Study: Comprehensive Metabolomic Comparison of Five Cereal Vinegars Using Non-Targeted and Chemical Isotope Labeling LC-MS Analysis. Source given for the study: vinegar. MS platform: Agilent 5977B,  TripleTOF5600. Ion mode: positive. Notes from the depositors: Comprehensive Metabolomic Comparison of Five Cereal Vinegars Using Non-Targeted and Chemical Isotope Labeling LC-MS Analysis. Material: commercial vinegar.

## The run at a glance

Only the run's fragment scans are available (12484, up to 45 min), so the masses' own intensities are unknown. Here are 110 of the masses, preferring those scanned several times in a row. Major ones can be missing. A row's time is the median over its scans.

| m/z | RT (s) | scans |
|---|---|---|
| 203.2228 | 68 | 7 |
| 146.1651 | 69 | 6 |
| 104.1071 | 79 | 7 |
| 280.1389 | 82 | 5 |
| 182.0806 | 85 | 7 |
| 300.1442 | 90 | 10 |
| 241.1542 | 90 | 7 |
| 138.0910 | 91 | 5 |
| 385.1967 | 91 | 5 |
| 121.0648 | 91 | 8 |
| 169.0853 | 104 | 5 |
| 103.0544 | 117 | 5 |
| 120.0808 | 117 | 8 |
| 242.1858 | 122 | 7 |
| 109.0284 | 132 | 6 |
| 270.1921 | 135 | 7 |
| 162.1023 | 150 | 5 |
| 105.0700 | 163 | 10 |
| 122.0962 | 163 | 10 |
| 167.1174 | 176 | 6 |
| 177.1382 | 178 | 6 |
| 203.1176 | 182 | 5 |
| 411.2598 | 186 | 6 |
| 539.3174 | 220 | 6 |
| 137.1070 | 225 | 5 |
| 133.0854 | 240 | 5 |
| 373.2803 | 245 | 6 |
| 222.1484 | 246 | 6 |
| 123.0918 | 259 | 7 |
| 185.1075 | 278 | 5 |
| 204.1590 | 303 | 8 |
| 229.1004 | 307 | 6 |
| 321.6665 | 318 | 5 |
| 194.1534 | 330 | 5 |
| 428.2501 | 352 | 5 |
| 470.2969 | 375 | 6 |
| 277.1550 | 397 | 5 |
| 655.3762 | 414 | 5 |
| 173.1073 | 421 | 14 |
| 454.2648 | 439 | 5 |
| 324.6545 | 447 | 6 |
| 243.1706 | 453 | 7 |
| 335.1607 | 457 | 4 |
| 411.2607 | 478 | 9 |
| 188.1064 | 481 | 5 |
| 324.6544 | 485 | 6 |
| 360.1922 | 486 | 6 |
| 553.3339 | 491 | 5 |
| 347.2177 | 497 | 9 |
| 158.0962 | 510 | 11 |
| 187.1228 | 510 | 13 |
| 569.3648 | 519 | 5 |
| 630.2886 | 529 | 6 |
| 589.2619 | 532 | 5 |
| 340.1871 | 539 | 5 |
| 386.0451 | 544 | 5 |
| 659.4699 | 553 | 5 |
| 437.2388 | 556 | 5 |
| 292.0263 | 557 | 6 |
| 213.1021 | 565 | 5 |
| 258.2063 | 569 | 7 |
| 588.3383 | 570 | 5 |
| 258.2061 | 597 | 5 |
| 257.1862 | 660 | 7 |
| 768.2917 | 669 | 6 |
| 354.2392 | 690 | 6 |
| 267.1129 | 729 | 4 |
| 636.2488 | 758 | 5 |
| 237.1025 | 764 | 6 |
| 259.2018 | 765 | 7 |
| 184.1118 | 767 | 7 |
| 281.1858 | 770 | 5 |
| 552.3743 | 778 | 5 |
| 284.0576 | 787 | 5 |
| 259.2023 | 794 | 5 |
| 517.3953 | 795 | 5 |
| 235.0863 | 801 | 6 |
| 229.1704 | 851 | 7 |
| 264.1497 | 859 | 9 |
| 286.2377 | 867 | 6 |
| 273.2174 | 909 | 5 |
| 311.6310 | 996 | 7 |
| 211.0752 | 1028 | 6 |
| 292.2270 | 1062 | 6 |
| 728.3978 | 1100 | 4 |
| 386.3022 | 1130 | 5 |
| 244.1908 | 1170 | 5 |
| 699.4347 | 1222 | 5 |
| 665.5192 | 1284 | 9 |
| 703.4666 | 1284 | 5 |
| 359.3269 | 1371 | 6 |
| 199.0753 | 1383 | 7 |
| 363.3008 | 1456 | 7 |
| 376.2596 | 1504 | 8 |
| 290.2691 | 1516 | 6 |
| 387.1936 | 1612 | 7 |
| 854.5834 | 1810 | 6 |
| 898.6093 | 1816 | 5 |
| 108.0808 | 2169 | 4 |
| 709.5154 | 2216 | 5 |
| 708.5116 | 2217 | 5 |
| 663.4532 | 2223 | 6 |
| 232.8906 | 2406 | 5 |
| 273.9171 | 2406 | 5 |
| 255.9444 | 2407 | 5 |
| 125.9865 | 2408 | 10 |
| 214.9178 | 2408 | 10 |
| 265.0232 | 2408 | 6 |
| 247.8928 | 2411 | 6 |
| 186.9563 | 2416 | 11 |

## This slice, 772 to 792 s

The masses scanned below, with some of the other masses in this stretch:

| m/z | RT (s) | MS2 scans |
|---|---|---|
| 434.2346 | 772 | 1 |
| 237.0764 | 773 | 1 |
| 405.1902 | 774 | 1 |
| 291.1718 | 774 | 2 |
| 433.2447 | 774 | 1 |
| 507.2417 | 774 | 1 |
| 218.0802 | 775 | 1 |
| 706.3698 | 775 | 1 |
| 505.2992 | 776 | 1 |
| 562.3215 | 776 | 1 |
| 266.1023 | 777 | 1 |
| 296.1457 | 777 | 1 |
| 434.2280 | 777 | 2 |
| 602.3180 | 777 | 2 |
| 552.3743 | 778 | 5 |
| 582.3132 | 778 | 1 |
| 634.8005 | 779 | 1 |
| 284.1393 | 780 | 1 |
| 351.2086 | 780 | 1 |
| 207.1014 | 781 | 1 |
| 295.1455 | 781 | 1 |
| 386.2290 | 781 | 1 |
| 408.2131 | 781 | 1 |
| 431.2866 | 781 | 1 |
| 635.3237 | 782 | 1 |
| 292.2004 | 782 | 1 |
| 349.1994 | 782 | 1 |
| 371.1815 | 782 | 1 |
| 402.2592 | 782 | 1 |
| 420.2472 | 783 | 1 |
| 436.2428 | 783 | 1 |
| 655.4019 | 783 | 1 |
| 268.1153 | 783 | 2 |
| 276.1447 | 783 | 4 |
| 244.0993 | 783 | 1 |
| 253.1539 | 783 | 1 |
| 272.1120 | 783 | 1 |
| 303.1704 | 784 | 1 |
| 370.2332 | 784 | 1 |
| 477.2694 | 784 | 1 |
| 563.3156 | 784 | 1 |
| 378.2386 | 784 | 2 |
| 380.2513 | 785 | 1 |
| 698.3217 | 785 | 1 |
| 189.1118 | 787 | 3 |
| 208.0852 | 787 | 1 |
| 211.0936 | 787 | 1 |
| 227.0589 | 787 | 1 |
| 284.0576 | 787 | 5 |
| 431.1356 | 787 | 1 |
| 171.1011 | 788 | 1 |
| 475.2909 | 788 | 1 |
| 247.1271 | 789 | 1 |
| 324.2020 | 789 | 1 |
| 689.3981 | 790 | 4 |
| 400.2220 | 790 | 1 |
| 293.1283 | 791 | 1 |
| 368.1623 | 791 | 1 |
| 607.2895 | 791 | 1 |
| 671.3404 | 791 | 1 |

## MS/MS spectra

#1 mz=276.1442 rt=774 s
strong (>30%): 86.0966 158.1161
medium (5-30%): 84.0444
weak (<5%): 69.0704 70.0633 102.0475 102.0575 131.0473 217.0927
Ion formula probably C12H22NO6+. Estimated probability 0.53. Likely class: Carboxylic acids and derivatives.
Peaks:
m/z 84.0444 C4H6NO+
m/z 86.0966 C5H12N+

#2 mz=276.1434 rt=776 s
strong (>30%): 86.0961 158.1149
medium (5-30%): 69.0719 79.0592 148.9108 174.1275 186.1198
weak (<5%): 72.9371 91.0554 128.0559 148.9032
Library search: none. Formula: undetermined. By mass alone: 174.1275 C12H16N+, 86.0961 C5H12N+.

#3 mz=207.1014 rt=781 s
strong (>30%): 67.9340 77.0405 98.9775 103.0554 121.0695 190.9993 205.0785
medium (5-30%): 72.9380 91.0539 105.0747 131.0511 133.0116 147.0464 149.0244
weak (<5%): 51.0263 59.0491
Likely formula C12H14O3 ([M+H]+, ion C12H15O3+). Some main peaks are unassigned, so the spectrum may be mixed.

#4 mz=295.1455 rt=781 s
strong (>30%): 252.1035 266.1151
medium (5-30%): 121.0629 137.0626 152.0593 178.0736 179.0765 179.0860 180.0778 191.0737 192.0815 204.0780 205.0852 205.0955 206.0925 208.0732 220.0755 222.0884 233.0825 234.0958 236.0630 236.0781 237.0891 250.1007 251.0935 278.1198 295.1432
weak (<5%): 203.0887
Ion formula probably C18H19N2O2+.

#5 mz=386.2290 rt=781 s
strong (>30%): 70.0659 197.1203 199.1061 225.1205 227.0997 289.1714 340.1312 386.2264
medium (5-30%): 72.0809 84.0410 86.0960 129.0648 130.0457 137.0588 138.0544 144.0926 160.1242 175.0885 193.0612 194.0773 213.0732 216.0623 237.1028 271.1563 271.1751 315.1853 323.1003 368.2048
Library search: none. Formula: undetermined. By mass alone: 86.0960 C5H12N+, 72.0809 C4H10N+, 70.0659 C4H8N+.

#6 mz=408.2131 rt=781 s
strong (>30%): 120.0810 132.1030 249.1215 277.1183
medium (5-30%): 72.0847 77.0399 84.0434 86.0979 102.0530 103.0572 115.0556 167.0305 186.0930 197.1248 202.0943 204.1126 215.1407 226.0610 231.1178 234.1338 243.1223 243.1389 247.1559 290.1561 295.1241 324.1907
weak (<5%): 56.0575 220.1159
Likely formula C20H29N3O6 ([M+H]+, ion C20H30N3O6+). Estimated probability 0.94. Likely class: Polypeptides.
Peaks:
m/z 84.0434 C4H6NO+
m/z 120.0810 C8H10N+
m/z 132.1030 C6H14NO2+
m/z 167.0305 C3H7N2O6+
m/z 204.1126 C11H14N3O+
m/z 215.1407 C10H19N2O3+
m/z 231.1178 C18H15+
m/z 234.1338 C10H20NO5+
m/z 243.1223 C12H19O5+
m/z 243.1389 C16H19O2+
m/z 247.1559 C12H23O5+
m/z 277.1183 C14H17N2O4+
m/z 324.1907 C16H26N3O4+ (loss of C4H4O2)

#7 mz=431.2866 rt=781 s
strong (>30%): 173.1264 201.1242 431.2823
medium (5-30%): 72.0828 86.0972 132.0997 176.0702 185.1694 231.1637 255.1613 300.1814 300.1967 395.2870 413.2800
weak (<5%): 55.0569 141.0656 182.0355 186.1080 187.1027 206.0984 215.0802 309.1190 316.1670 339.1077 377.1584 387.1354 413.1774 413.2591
Ion formula probably C20H39N4O6+.

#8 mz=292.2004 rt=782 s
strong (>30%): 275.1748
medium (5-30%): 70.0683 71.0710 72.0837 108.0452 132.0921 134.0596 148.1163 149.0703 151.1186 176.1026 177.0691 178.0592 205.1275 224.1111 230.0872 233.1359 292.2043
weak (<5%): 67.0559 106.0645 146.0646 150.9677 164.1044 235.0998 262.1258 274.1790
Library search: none. Ranked ion formulas (unconfirmed): C16H26N3O2+ 0.81; C14H27N3NaO2+ 0.09. The first would be C16H25N3O2 as [M+H]+. Assuming C16H26N3O2+: fragments: 275.1748 C16H23N2O2+, 149.0703 C8H9N2O+, 134.0596 C8H8NO+, 108.0452 C6H6NO+, 106.0645 C7H8N+. Losses from the precursor: NH3 to 275.1748.

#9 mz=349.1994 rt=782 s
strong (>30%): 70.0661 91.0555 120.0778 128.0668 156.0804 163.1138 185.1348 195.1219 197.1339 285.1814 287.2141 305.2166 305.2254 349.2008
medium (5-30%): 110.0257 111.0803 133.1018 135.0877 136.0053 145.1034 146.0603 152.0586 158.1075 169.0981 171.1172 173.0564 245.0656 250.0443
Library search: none. Formula: undetermined. By mass alone: 171.1172 C13H15+, 156.0804 C11H10N+, 133.1018 C10H13+, 70.0661 C4H8N+.

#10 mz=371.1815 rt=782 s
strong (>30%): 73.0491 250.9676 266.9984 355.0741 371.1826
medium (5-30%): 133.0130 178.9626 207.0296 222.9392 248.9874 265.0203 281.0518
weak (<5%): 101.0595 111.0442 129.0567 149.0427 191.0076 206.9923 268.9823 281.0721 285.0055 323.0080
Likely siloxane background ion. Estimated probability 0.95.

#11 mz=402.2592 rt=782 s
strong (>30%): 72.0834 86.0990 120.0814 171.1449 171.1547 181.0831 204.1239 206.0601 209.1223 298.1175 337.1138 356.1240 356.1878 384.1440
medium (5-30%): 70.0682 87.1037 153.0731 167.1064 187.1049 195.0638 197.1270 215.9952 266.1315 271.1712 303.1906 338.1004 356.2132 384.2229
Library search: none. Formula: undetermined. By mass alone: 120.0814 C8H10N+.

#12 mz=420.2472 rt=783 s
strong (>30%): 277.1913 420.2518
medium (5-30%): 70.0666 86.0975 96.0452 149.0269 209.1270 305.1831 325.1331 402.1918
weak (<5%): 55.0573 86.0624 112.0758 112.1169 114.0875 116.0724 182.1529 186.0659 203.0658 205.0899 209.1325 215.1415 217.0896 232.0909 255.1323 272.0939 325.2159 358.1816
Likely formula C22H33N3O5 ([M+H]+, ion C22H34N3O5+). Estimated probability 0.70. Likely class: Carboxylic acids and derivatives.
Peaks:
m/z 86.0975 C5H12N+
m/z 96.0452 C5H6NO+
m/z 112.0758 C6H10NO+
m/z 182.1529 C11H20NO+
m/z 209.1270 C11H17N2O2+
m/z 209.1325 C16H17+
m/z 255.1323 C12H19N2O4+
m/z 277.1913 C16H25N2O2+
m/z 420.2518 C22H34N3O5+ (precursor)

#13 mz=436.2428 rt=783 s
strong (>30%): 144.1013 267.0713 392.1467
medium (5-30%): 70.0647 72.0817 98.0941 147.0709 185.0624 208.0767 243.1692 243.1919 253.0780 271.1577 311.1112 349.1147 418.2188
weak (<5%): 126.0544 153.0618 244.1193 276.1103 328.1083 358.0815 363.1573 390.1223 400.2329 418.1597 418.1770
Ion formula probably C22H34N3O6+. A better scan would help confirm this.

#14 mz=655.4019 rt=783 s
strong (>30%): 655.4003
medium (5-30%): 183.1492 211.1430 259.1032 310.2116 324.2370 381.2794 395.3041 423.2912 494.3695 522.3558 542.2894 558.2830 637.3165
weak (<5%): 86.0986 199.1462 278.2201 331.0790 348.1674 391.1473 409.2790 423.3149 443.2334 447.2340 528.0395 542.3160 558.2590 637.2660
Ion formula probably C31H55N6O9+. Estimated probability 0.56.
Peaks:
m/z 183.1492 C10H19N2O+
m/z 310.2116 C16H28N3O3+
m/z 324.2370 C15H34NO6+
m/z 391.1473 C14H23N4O9+
m/z 423.3149 C19H43N4O6+
m/z 447.2340 C20H35N2O9+
m/z 522.3558 C28H48N3O6+
m/z 542.3160 C25H44N5O8+
m/z 655.4003 C31H55N6O9+ (precursor)

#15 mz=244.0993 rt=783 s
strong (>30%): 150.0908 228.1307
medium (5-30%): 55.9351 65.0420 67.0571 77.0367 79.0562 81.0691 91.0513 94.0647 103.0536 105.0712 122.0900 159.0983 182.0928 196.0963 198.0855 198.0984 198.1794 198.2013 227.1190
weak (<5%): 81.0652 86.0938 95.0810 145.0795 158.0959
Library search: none. Formula: undetermined. Losses from the precursor: CH4S to 196.0963. By mass alone: 94.0647 C6H8N+.

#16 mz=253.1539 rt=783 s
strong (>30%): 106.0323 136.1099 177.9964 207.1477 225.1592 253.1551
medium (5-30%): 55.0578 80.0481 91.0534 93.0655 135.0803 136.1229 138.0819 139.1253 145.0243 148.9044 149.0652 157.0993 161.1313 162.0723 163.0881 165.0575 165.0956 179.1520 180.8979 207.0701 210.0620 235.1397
Ion formula probably C13H21N2O3+. Some main peaks are unassigned, so the spectrum may be mixed.

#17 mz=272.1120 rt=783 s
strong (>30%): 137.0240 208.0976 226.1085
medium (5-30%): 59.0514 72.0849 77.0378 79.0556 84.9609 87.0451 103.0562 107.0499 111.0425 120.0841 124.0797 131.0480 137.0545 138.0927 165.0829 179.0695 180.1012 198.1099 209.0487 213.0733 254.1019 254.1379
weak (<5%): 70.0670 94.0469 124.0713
Likely formula C12H17NO6 ([M+H]+, ion C12H18NO6+). Estimated probability 0.78. Likely class: Carboxylic acids and derivatives.
Peaks:
m/z 77.0378 C6H5+
m/z 87.0451 C4H7O2+
m/z 107.0499 C7H7O+
m/z 131.0480 C9H7O+
m/z 137.0240 C7H5O3+
m/z 179.0695 C10H11O3+ (loss of C2H7NO3)
m/z 180.1012 C10H14NO2+ (loss of C2H4O4)
m/z 208.0976 C11H14NO3+ (loss of CH2O2 + H2O)
m/z 226.1085 C11H16NO4+ (loss of CH2O2)
m/z 254.1019 C12H16NO5+ (loss of H2O)

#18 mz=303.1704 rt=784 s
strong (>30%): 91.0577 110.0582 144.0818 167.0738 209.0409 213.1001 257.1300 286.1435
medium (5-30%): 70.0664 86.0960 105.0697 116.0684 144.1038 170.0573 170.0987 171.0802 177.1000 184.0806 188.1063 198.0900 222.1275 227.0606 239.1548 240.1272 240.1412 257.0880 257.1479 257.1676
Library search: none. Formula: undetermined. Losses from the precursor: NH3 to 286.1435, C2H6O to 257.1300, CH2O2 + H2O to 239.1548. By mass alone: 144.0818 C10H10N+, 105.0697 C8H9+, 86.0960 C5H12N+, 70.0664 C4H8N+.

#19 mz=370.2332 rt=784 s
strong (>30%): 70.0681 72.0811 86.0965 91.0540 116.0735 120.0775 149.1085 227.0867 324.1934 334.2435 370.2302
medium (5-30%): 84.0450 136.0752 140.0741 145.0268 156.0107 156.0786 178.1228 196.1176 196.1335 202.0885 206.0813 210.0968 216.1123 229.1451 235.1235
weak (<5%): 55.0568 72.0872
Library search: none. Formula: undetermined. Losses from the precursor: C2H6O to 324.1934. By mass alone: 91.0540 C7H7+, 86.0965 C5H12N+, 84.0450 C4H6NO+, 72.0811 C4H10N+.

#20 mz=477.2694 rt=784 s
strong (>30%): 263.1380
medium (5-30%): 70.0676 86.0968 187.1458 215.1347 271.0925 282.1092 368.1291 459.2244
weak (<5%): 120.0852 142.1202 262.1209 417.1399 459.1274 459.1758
Likely formula C24H36N4O6 ([M+H]+, ion C24H37N4O6+). A better scan would help confirm this. Estimated probability 0.82.
Possible structures for C24H36N4O6 [M+H]+ (probability):
CCC(C)C(NC(=O)C(N)C(C)O)C(=O)N1CCCC1C(=O)NC(Cc1ccccc1)C(=O)O (in silico): 0.10
CC(C)CC(NC(=O)C(N)C(C)O)C(=O)N1CCCC1C(=O)NC(Cc1ccccc1)C(=O)O (in silico): 0.05
none of these: 0.85
Peaks:
m/z 86.0968 C5H12N+
m/z 263.1380 C14H19N2O3+
m/z 271.0925 C11H15N2O6+
m/z 282.1092 C12H16N3O5+

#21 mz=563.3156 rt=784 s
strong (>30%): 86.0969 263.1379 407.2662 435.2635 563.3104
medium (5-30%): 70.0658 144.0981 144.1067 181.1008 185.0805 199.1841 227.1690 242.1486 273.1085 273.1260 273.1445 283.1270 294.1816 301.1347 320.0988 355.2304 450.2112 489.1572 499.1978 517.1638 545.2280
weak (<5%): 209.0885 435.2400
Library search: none. Formula: undetermined. By mass alone: 86.0969 C5H12N+, 70.0658 C4H8N+.

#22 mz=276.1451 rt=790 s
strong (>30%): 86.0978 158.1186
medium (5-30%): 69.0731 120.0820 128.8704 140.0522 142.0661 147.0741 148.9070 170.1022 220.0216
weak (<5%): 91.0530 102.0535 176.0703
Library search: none. Formula: undetermined. By mass alone: 158.1186 C8H16NO2+.

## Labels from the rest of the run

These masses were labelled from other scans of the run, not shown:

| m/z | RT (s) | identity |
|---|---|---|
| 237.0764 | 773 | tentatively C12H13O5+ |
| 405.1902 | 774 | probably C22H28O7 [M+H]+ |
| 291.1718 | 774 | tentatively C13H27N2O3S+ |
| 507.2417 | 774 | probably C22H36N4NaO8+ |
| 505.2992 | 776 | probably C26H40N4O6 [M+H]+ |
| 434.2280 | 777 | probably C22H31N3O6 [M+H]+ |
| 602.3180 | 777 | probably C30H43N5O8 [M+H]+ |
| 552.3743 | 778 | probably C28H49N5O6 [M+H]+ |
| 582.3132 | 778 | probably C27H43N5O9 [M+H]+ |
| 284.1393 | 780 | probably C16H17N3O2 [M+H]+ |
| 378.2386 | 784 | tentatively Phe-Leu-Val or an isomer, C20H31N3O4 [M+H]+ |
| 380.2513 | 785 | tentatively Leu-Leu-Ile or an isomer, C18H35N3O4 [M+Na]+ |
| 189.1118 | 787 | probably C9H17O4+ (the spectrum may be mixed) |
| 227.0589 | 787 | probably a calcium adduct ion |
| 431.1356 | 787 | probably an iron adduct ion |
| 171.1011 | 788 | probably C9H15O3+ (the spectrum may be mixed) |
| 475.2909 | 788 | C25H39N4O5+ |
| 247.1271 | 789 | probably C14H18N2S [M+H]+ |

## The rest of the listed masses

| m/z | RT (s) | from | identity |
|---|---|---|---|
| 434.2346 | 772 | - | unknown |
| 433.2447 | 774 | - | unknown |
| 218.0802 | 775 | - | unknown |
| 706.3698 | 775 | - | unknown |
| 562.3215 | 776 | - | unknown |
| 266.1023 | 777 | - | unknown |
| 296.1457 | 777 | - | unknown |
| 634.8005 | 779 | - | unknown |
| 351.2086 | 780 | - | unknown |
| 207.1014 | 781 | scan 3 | probably C12H14O3 [M+H]+ (the spectrum may be mixed) |
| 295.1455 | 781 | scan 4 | tentatively C18H19N2O2+ |
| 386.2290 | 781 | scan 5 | unknown |
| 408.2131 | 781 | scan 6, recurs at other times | probably C20H29N3O6 [M+H]+ (perhaps background, or a peak's tail) |
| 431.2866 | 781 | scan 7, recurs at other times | tentatively C20H39N4O6+ (perhaps background, or a peak's tail) |
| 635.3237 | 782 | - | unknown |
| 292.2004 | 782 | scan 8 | unknown |
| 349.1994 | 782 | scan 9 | unknown |
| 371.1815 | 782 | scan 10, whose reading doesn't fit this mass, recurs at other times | unknown (perhaps background, or a peak's tail) |
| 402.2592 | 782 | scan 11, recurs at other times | unknown (perhaps background, or a peak's tail) |
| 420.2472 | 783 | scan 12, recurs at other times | probably C22H33N3O5 [M+H]+ (perhaps background, or a peak's tail) |
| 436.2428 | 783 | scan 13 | tentatively C22H34N3O6+ |
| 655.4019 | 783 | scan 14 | tentatively C31H55N6O9+ |
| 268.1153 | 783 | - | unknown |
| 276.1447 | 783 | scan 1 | tentatively C12H22NO6+ |
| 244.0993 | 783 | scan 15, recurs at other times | unknown (perhaps background, or a peak's tail) |
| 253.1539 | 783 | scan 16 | tentatively C13H21N2O3+ (the spectrum may be mixed) |
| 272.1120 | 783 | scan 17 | probably C12H17NO6 [M+H]+ |
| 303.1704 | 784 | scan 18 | unknown |
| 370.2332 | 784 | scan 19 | unknown |
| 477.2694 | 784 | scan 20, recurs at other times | probably C24H36N4O6 [M+H]+ (perhaps background, or a peak's tail) |
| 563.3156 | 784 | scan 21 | unknown |
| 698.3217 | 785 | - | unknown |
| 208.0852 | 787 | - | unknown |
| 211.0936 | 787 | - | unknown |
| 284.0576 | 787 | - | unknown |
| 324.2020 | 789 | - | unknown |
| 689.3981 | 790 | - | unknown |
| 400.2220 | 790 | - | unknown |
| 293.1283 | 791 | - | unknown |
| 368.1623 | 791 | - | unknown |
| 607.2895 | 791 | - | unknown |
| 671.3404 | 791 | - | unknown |